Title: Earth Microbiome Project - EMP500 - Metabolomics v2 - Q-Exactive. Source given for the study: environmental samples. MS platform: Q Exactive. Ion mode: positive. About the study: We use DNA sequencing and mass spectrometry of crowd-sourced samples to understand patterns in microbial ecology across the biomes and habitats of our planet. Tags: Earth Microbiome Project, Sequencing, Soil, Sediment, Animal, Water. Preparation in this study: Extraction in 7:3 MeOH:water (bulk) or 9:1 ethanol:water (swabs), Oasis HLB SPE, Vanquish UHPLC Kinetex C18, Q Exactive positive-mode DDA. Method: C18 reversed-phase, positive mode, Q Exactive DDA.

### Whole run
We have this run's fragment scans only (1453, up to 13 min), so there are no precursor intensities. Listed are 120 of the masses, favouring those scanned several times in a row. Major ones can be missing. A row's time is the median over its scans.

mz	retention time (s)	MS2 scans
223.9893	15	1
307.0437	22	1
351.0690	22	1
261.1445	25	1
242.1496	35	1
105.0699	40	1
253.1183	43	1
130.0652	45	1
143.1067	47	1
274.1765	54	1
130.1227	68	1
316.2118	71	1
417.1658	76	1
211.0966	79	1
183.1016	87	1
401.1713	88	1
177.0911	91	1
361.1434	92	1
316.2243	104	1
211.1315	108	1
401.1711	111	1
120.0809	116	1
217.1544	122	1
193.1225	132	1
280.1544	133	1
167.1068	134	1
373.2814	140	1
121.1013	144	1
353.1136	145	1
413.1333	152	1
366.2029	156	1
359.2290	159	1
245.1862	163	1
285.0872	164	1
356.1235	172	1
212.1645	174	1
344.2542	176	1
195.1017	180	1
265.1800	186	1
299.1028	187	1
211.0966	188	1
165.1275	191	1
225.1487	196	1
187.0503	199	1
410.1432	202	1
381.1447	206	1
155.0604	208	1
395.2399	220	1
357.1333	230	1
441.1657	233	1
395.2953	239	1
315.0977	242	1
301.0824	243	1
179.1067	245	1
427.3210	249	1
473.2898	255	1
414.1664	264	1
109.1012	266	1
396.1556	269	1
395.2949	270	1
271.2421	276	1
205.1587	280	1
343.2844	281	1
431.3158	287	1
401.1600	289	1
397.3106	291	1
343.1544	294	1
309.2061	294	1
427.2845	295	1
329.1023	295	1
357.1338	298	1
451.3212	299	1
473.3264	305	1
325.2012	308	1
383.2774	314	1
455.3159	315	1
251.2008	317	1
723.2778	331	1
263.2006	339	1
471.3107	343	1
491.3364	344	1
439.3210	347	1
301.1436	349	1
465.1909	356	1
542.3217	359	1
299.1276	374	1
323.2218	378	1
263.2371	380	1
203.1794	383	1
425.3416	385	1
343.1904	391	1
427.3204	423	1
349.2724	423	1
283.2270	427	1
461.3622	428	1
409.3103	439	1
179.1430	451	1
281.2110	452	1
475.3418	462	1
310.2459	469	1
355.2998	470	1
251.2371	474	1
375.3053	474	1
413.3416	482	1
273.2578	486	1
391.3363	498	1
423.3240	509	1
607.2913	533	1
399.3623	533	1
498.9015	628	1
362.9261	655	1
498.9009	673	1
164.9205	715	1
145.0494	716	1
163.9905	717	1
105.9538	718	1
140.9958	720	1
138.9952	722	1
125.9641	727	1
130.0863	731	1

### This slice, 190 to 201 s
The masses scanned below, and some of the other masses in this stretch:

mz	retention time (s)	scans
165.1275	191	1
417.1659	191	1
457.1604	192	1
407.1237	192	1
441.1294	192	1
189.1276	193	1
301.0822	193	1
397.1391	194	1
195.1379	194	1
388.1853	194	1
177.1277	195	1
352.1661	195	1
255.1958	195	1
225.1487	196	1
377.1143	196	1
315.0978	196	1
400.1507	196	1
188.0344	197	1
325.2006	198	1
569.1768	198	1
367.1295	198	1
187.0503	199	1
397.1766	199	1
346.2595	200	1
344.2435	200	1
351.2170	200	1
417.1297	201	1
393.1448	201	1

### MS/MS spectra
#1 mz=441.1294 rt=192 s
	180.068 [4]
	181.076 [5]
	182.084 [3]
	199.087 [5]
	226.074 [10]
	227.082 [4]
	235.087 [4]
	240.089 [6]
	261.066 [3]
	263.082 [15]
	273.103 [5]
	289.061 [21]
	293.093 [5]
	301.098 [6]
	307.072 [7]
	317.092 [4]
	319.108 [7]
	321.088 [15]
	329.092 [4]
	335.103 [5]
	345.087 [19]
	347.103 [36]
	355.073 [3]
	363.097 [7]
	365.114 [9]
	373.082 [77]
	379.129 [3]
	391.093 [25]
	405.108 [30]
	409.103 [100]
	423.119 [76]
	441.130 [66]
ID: C22H21N2O8+; most likely C22H20N2O8 as [M+H]+. No structure assigned. Confidence 0.98.
Annotated peaks:
181.076 C12H9N2+
199.087 C12H11N2O+
226.074 C13H10N2O2+•
235.087 C15H11N2O+
263.082 C16H11N2O2+
273.103 C18H13N2O+
289.061 C17H9N2O3+
293.093 C17H13N2O3+
301.098 C19H13N2O2+
307.072 C17H11N2O4+
317.092 C19H13N2O3+
319.108 C19H15N2O3+
321.088 C18H13N2O4+
329.092 C20H13N2O3+
335.103 C19H15N2O4+
345.087 C20H13N2O4+
347.103 C20H15N2O4+ (loss of C2H6O4)
363.097 C20H15N2O5+ (loss of C2H6O3)
365.114 C20H17N2O5+ (loss of C2H4O3)
373.082 C21H13N2O5+
391.093 C21H15N2O6+
405.108 C22H17N2O6+ (loss of 2 H2O)
409.103 C21H17N2O7+ (loss of CH4O)
423.119 C22H19N2O7+ (loss of H2O)
441.130 precursor

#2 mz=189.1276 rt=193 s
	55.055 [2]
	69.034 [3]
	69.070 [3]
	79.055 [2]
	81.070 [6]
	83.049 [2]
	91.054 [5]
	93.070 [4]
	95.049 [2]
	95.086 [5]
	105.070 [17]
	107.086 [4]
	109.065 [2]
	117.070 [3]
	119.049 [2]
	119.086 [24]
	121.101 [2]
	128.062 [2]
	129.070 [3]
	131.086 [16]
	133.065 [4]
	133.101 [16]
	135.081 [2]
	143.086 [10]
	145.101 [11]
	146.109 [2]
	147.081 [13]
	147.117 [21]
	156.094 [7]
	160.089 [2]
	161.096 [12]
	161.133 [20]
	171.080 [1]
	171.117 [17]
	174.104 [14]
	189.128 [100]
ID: Composition C13H17O+; not identified further. Confidence 1.00.
Annotated peaks:
55.055 C4H7+
69.034 C4H5O+
69.070 C5H9+
79.055 C6H7+
81.070 C6H9+
83.049 C5H7O+
91.054 C7H7+ (loss of C6H10O)
93.070 C7H9+ (loss of C6H8O)
95.049 C6H7O+ (loss of C7H10)
95.086 C7H11+ (loss of C6H6O)
105.070 C8H9+ (loss of C5H8O)
107.086 C8H11+ (loss of C5H6O)
109.065 C7H9O+ (loss of C6H8)
117.070 C9H9+ (loss of C4H8O)
119.049 C8H7O+ (loss of C5H10)
119.086 C9H11+ (loss of C4H6O)
129.070 C10H9+ (loss of C3H8O)
131.086 C10H11+ (loss of C3H6O)
133.065 C9H9O+ (loss of C4H8)
135.081 C9H11O+ (loss of C4H6)
143.086 C11H11+ (loss of C2H6O)
147.081 C10H11O+ (loss of C3H6)
156.094 C12H12+•
161.096 C11H13O+ (loss of C2H4)
161.133 C12H17+ (loss of CO)
171.117 C13H15+ (loss of H2O)
174.104 C12H14O+•
189.128 precursor

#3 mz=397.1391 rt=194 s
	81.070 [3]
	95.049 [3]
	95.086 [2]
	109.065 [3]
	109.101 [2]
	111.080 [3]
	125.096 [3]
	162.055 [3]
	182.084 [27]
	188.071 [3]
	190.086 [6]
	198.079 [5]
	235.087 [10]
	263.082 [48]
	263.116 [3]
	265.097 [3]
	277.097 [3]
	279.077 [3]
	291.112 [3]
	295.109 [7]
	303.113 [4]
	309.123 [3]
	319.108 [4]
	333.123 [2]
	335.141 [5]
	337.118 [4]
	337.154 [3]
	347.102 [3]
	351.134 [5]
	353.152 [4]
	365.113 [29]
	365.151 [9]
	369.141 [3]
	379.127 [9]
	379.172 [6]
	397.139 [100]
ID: C21H21N2O6+; most likely C21H20N2O6 as [M+H]+. No structure assigned. Confidence 0.85.
Annotated peaks:
81.070 C6H9+
95.049 C6H7O+
95.086 C7H11+
109.065 C7H9O+
109.101 C8H13+
111.080 C7H11O+
125.096 C8H13O+
162.055 C9H8NO2+
182.084 C12H10N2+•
188.071 C11H10NO2+
190.086 C11H12NO2+
235.087 C15H11N2O+
263.082 C16H11N2O2+
265.097 C16H13N2O2+
277.097 C17H13N2O2+
279.077 C16H11N2O3+
291.112 C18H15N2O2+
303.113 C19H15N2O2+ (loss of C2H6O4)
309.123 C18H17N2O3+ (loss of C3H4O3)
319.108 C19H15N2O3+ (loss of C2H6O3)
333.123 C20H17N2O3+ (loss of CH2O2 + H2O)
337.118 C19H17N2O4+ (loss of C2H4O2)
347.102 C20H15N2O4+
351.134 C20H19N2O4+ (loss of CH2O2)
365.113 C20H17N2O5+ (loss of CH4O)
397.139 precursor
Candidates for C21H20N2O6 [M+H]+, with the chance of each:
COC(=O)C1=COC(C(=O)O)C(CO)C1Cc1nccc2c1[nH]c1ccccc12 (in silico), p=13%
COC(=O)C1=COC(C)C(C(=O)O)C1C(O)c1nccc2c1[nH]c1ccccc12 (in silico), p=3%
something else, p=84%

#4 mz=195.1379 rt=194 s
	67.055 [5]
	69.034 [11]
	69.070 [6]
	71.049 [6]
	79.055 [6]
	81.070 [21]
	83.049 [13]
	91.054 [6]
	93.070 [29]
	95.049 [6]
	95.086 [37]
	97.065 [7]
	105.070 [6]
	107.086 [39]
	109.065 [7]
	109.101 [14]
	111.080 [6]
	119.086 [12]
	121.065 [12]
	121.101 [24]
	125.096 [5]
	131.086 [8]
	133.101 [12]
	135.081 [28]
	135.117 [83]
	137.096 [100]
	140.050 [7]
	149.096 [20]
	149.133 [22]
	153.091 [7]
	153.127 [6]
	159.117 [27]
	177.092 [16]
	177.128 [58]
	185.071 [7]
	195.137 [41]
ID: Composition C12H19O2+; not identified further. Confidence 1.00.
Annotated peaks:
67.055 C5H7+
69.034 C4H5O+
69.070 C5H9+
71.049 C4H7O+
79.055 C6H7+
81.070 C6H9+
83.049 C5H7O+
91.054 C7H7+
93.070 C7H9+
95.049 C6H7O+
95.086 C7H11+
97.065 C6H9O+ (loss of C6H10O)
105.070 C8H9+ (loss of C4H10O2)
107.086 C8H11+ (loss of C4H8O2)
109.065 C7H9O+ (loss of C5H10O)
109.101 C8H13+ (loss of C4H6O2)
111.080 C7H11O+ (loss of C5H8O)
119.086 C9H11+ (loss of C3H8O2)
121.065 C8H9O+ (loss of C4H10O)
125.096 C8H13O+ (loss of C4H6O)
131.086 C10H11+
135.081 C9H11O+ (loss of C3H8O)
137.096 C9H13O+ (loss of C3H6O)
149.096 C10H13O+ (loss of C2H6O)
149.133 C11H17+ (loss of CH2O2)
153.091 C9H13O2+ (loss of C3H6)
153.127 C10H17O+ (loss of C2H2O)
159.117 C12H15+ (loss of 2 H2O)
177.128 C12H17O+ (loss of H2O)
195.137 precursor

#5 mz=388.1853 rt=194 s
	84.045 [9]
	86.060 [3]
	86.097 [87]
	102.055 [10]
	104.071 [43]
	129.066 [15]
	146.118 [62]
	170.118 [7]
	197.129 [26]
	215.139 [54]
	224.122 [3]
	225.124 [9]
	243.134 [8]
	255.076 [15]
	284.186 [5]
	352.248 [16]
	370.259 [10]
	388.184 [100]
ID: Low-mass fragments fit 170.118 C9H16NO2+, 146.118 C7H16NO2+, 129.066 C5H9N2O2+, 104.071 C4H10NO2+, 102.055 C4H8NO2+, 86.097 C5H12N+, 84.045 C4H6NO+. No formula scored well. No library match.

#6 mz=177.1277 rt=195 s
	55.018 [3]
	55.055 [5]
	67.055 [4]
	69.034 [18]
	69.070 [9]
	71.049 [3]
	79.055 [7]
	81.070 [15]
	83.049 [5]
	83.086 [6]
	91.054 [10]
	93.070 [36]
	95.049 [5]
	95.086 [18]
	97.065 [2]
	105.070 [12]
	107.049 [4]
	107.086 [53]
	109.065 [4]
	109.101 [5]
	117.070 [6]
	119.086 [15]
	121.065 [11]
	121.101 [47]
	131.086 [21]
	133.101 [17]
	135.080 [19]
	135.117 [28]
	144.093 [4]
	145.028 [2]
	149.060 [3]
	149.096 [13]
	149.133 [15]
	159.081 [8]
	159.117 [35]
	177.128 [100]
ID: Composition C12H17O+; not identified further. Confidence 1.00.
Annotated peaks:
55.018 C3H3O+
55.055 C4H7+
67.055 C5H7+
69.034 C4H5O+
69.070 C5H9+
71.049 C4H7O+
79.055 C6H7+ (loss of C6H10O)
81.070 C6H9+ (loss of C6H8O)
83.049 C5H7O+ (loss of C7H10)
83.086 C6H11+ (loss of C6H6O)
91.054 C7H7+ (loss of C5H10O)
93.070 C7H9+ (loss of C5H8O)
95.049 C6H7O+ (loss of C6H10)
95.086 C7H11+ (loss of C5H6O)
97.065 C6H9O+ (loss of C6H8)
105.070 C8H9+ (loss of C4H8O)
107.049 C7H7O+ (loss of C5H10)
107.086 C8H11+ (loss of C4H6O)
109.065 C7H9O+ (loss of C5H8)
109.101 C8H13+ (loss of C4H4O)
117.070 C9H9+ (loss of C3H8O)
119.086 C9H11+ (loss of C3H6O)
121.065 C8H9O+ (loss of C4H8)
131.086 C10H11+ (loss of C2H6O)
135.080 C9H11O+ (loss of C3H6)
149.096 C10H13O+ (loss of C2H4)
149.133 C11H17+ (loss of CO)
159.117 C12H15+ (loss of H2O)
177.128 precursor

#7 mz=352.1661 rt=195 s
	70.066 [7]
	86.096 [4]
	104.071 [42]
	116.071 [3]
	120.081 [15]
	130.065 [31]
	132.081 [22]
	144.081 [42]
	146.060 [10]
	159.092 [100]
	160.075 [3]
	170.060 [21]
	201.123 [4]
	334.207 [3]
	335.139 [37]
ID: [M+H]+ of C20H21N3O3. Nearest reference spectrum Trp-Phe, NC(Cc1c[nH]c2ccccc12)C(=O)NC(Cc1ccccc1)C(=O)O; the fit is partial, so an isomer is as likely.
Annotated peaks:
120.081 C8H10N+
130.065 C9H8N+
132.081 C9H10N+
144.081 C10H10N+
146.060 C9H8NO+
159.092 C10H11N2+
160.075 C10H10NO+
170.060 C11H8NO+
335.139 C20H19N2O3+ (loss of NH3)

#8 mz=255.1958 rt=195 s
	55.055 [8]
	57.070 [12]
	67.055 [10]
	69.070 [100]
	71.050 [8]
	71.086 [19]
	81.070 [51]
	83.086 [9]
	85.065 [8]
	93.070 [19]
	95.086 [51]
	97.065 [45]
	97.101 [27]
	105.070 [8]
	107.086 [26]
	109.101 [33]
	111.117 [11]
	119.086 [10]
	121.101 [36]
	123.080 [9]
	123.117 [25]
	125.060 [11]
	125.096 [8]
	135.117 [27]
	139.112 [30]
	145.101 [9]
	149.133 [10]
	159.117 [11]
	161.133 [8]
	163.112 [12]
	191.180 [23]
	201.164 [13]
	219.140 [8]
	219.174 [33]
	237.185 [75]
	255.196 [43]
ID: Level 3: related to the [M+H-H2O]+ ion of 8-hydroxy-8-(3-octyloxiran-2-yl)octanoic acid, CCCCCCCCC1OC1C(O)CCCCCCC(=O)O, with -C3H6 (-42.0470 Da). Ion formula C15H27O3+. The link is tentative.
Annotated peaks:
55.055 C4H7+
57.070 C4H9+
67.055 C5H7+
69.070 C5H9+
71.086 C5H11+
81.070 C6H9+
83.086 C6H11+
85.065 C5H9O+
93.070 C7H9+
95.086 C7H11+
97.065 C6H9O+
97.101 C7H13+
105.070 C8H9+
107.086 C8H11+
109.101 C8H13+
119.086 C9H11+
123.080 C8H11O+
123.117 C9H15+
125.096 C8H13O+
149.133 C11H17+
159.117 C12H15+
161.133 C12H17+
191.180 C14H23+ (loss of CH2O2 + H2O)
201.164 C15H21+ (loss of 3 H2O)
219.174 C15H23O+ (loss of 2 H2O)
237.185 C15H25O2+ (loss of H2O)
255.196 precursor

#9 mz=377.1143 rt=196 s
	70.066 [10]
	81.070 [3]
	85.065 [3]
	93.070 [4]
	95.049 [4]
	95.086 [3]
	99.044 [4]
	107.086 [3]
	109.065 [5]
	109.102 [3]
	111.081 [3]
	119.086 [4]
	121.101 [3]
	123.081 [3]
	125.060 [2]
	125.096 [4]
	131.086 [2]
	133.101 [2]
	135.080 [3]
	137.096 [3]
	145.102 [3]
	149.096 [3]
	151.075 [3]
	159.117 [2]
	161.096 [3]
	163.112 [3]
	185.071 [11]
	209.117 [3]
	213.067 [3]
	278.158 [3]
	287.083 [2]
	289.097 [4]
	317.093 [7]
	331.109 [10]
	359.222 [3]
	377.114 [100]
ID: Neutral losses: CH2O2 to 331.109, C2H4O2 to 317.093. Low-mass fragments fit 163.112 C11H15O+, 159.117 C12H15+, 149.096 C10H13O+, 137.096 C9H13O+, 135.080 C9H11O+, 131.086 C10H11+, 125.096 C8H13O+, 125.060 C7H9O2+, 123.081 C8H11O+, 119.086 C9H11+, 111.081 C7H11O+, 109.102 C8H13+, 109.065 C7H9O+, 107.086 C8H11+, 99.044 C5H7O2+, 95.086 C7H11+, 95.049 C6H7O+, 93.070 C7H9+, 85.065 C5H9O+, 81.070 C6H9+, 70.066 C4H8N+. Ranked ion formulas (unconfirmed): C21H17N2O5+ 0.38; C18H18FN2O6+ 0.15. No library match.

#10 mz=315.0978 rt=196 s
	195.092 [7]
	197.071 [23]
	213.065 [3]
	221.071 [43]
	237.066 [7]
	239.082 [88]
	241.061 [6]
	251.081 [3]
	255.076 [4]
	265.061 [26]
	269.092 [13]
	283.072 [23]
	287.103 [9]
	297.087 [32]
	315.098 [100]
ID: C16H15N2O5+; most likely C16H14N2O5 as [M+H]+. No structure assigned. Confidence 0.96.
Annotated peaks:
195.092 C13H11N2+
197.071 C12H9N2O+
221.071 C14H9N2O+ (loss of C2H6O4)
237.066 C14H9N2O2+ (loss of C2H6O3)
239.082 C14H11N2O2+ (loss of C2H4O3)
241.061 C13H9N2O3+ (loss of C3H6O2)
255.076 C14H11N2O3+ (loss of C2H4O2)
265.061 C15H9N2O3+
269.092 C15H13N2O3+ (loss of CH2O2)
283.072 C15H11N2O4+ (loss of CH4O)
287.103 C15H15N2O4+ (loss of CO)
297.087 C16H13N2O4+ (loss of H2O)
315.098 precursor
Candidates for C16H14N2O5 [M+H]+, with the chance of each:
COC(=O)CC(O)c1nc(C(=O)O)cc2c1[nH]c1ccccc12 (in silico), p=11%
COC(CC(=O)O)c1nc(C(=O)O)cc2c1[nH]c1ccccc12 (in silico), p=5%
something else, p=84%

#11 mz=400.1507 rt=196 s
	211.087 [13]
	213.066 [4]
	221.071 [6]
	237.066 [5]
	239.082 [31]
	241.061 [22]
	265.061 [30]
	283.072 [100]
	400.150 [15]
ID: C20H22N3O6+; most likely C20H21N3O6 as [M+H]+. No structure assigned. Confidence 0.96.
Annotated peaks:
211.087 C13H11N2O+
221.071 C14H9N2O+
237.066 C14H9N2O2+
239.082 C14H11N2O2+
241.061 C13H9N2O3+
265.061 C15H9N2O3+
283.072 C15H11N2O4+
400.150 precursor
Candidates for C20H21N3O6 [M+H]+, with the chance of each:
CC(C)C(NC(=O)CC(O)c1nc(C(=O)O)cc2c1[nH]c1ccccc12)C(=O)O (in silico), p=12%
Pelagiomicin A, COc1ccc(COC(=O)C(N)C(C)(C)O)c2nc3cccc(C(=O)O)c3nc12, p=10%
something else, p=78%

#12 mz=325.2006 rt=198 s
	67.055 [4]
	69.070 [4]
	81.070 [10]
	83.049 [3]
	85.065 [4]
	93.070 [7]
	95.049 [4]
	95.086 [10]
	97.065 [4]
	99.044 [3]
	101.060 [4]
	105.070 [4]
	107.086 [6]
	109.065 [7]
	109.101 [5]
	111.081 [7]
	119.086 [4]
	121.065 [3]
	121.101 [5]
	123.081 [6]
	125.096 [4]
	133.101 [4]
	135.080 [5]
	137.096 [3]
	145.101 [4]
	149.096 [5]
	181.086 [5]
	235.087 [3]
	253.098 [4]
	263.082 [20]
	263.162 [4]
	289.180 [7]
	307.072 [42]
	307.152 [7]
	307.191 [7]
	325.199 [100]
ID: Composition C18H29O5+; not identified further. Another ion of the same compound would help confirm this. Confidence 0.94.
Annotated peaks:
67.055 C5H7+
69.070 C5H9+
81.070 C6H9+
83.049 C5H7O+
85.065 C5H9O+
93.070 C7H9+
95.049 C6H7O+
95.086 C7H11+
97.065 C6H9O+
99.044 C5H7O2+
101.060 C5H9O2+
105.070 C8H9+
107.086 C8H11+
109.065 C7H9O+
109.101 C8H13+
111.081 C7H11O+
119.086 C9H11+
121.065 C8H9O+
123.081 C8H11O+
125.096 C8H13O+
135.080 C9H11O+
137.096 C9H13O+
149.096 C10H13O+
181.086 C10H13O3+
289.180 C18H25O3+ (loss of 2 H2O)
307.191 C18H27O4+ (loss of H2O)
325.199 precursor

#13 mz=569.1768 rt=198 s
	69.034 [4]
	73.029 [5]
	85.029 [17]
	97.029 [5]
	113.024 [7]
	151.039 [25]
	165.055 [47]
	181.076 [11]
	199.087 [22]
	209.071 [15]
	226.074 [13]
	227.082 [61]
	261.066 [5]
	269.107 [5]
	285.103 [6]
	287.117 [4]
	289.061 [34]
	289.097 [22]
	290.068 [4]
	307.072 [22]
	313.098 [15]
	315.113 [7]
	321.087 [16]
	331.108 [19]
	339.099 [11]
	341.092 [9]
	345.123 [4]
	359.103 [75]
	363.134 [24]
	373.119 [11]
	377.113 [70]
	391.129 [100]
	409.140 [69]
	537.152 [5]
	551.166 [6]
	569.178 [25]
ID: C28H29N2O11+; most likely C28H28N2O11 as [M+H]+. No structure assigned. Confidence 0.76.
Annotated peaks:
73.029 C3H5O2+
85.029 C4H5O2+
97.029 C5H5O2+
113.024 C5H5O3+
151.039 C8H7O3+
165.055 C9H9O3+
181.076 C12H9N2+
199.087 C12H11N2O+
209.071 C13H9N2O+
226.074 C13H10N2O2+•
227.082 C13H11N2O2+
261.066 C16H9N2O2+
269.107 C19H13N2+
285.103 C19H13N2O+
287.117 C19H15N2O+
289.061 C17H9N2O3+
289.097 C18H13N2O2+
307.072 C17H11N2O4+
313.098 C20H13N2O2+
315.113 C20H15N2O2+
321.087 C18H13N2O4+
331.108 C20H15N2O3+
339.099 C18H15N2O5+
341.092 C21H13N2O3+
345.123 C21H17N2O3+
359.103 C21H15N2O4+
363.134 C21H19N2O4+
373.119 C22H17N2O4+
377.113 C21H17N2O5+
391.129 C22H19N2O5+
409.140 C22H21N2O6+
537.152 C27H25N2O10+ (loss of CH4O)
551.166 C28H27N2O10+ (loss of H2O)
569.178 precursor
Candidates for C28H28N2O11 [M+H]+, with the chance of each:
COc1cc(OC2OC(O)(CO)C(O)C(O)C2O)c2c(c1)C(=O)c1cc(CCc3ccc(N)nc3)cc(O)c1C2=O, p=15%
something else, p=85%

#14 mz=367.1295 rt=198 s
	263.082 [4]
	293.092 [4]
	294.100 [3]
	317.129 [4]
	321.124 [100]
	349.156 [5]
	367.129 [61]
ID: Best ion formula, uncertain: C20H19N2O5+. Confidence 0.72.
Annotated peaks:
263.082 C16H11N2O2+
293.092 C17H13N2O3+ (loss of C3H6O2)
321.124 C19H17N2O3+ (loss of CH2O2)
367.129 precursor

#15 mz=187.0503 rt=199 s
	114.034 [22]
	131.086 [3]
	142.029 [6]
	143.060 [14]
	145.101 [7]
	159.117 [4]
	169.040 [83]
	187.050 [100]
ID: C10H7N2O2+; most likely C10H6N2O2 as [M+H]+. No structure assigned. Confidence 0.83.
Annotated peaks:
143.060 C9H7N2+ (loss of CO2)
187.050 precursor

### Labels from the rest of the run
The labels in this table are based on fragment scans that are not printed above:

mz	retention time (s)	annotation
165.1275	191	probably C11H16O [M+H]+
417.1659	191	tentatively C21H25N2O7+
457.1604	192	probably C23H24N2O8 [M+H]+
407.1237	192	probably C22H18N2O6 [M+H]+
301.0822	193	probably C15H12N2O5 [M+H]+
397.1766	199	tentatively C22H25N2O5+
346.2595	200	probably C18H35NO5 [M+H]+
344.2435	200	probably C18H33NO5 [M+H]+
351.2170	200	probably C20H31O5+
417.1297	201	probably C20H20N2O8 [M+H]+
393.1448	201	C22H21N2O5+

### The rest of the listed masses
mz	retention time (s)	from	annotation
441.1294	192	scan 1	probably C22H20N2O8 [M+H]+
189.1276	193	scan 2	C13H17O+
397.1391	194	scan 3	probably C21H20N2O6 [M+H]+
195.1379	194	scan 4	C12H19O2+
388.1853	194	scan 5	unlabelled
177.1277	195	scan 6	C12H17O+
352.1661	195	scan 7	tentatively Trp-Phe or an isomer, C20H21N3O3 [M+H]+
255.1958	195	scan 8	C15H27O3+
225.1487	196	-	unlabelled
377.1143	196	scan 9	unlabelled
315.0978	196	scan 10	probably C16H14N2O5 [M+H]+
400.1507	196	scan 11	probably C20H21N3O6 [M+H]+
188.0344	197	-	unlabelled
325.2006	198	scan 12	probably C18H29O5+
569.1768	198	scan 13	probably C28H28N2O11 [M+H]+
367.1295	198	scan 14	tentatively C20H19N2O5+
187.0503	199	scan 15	probably C10H6N2O2 [M+H]+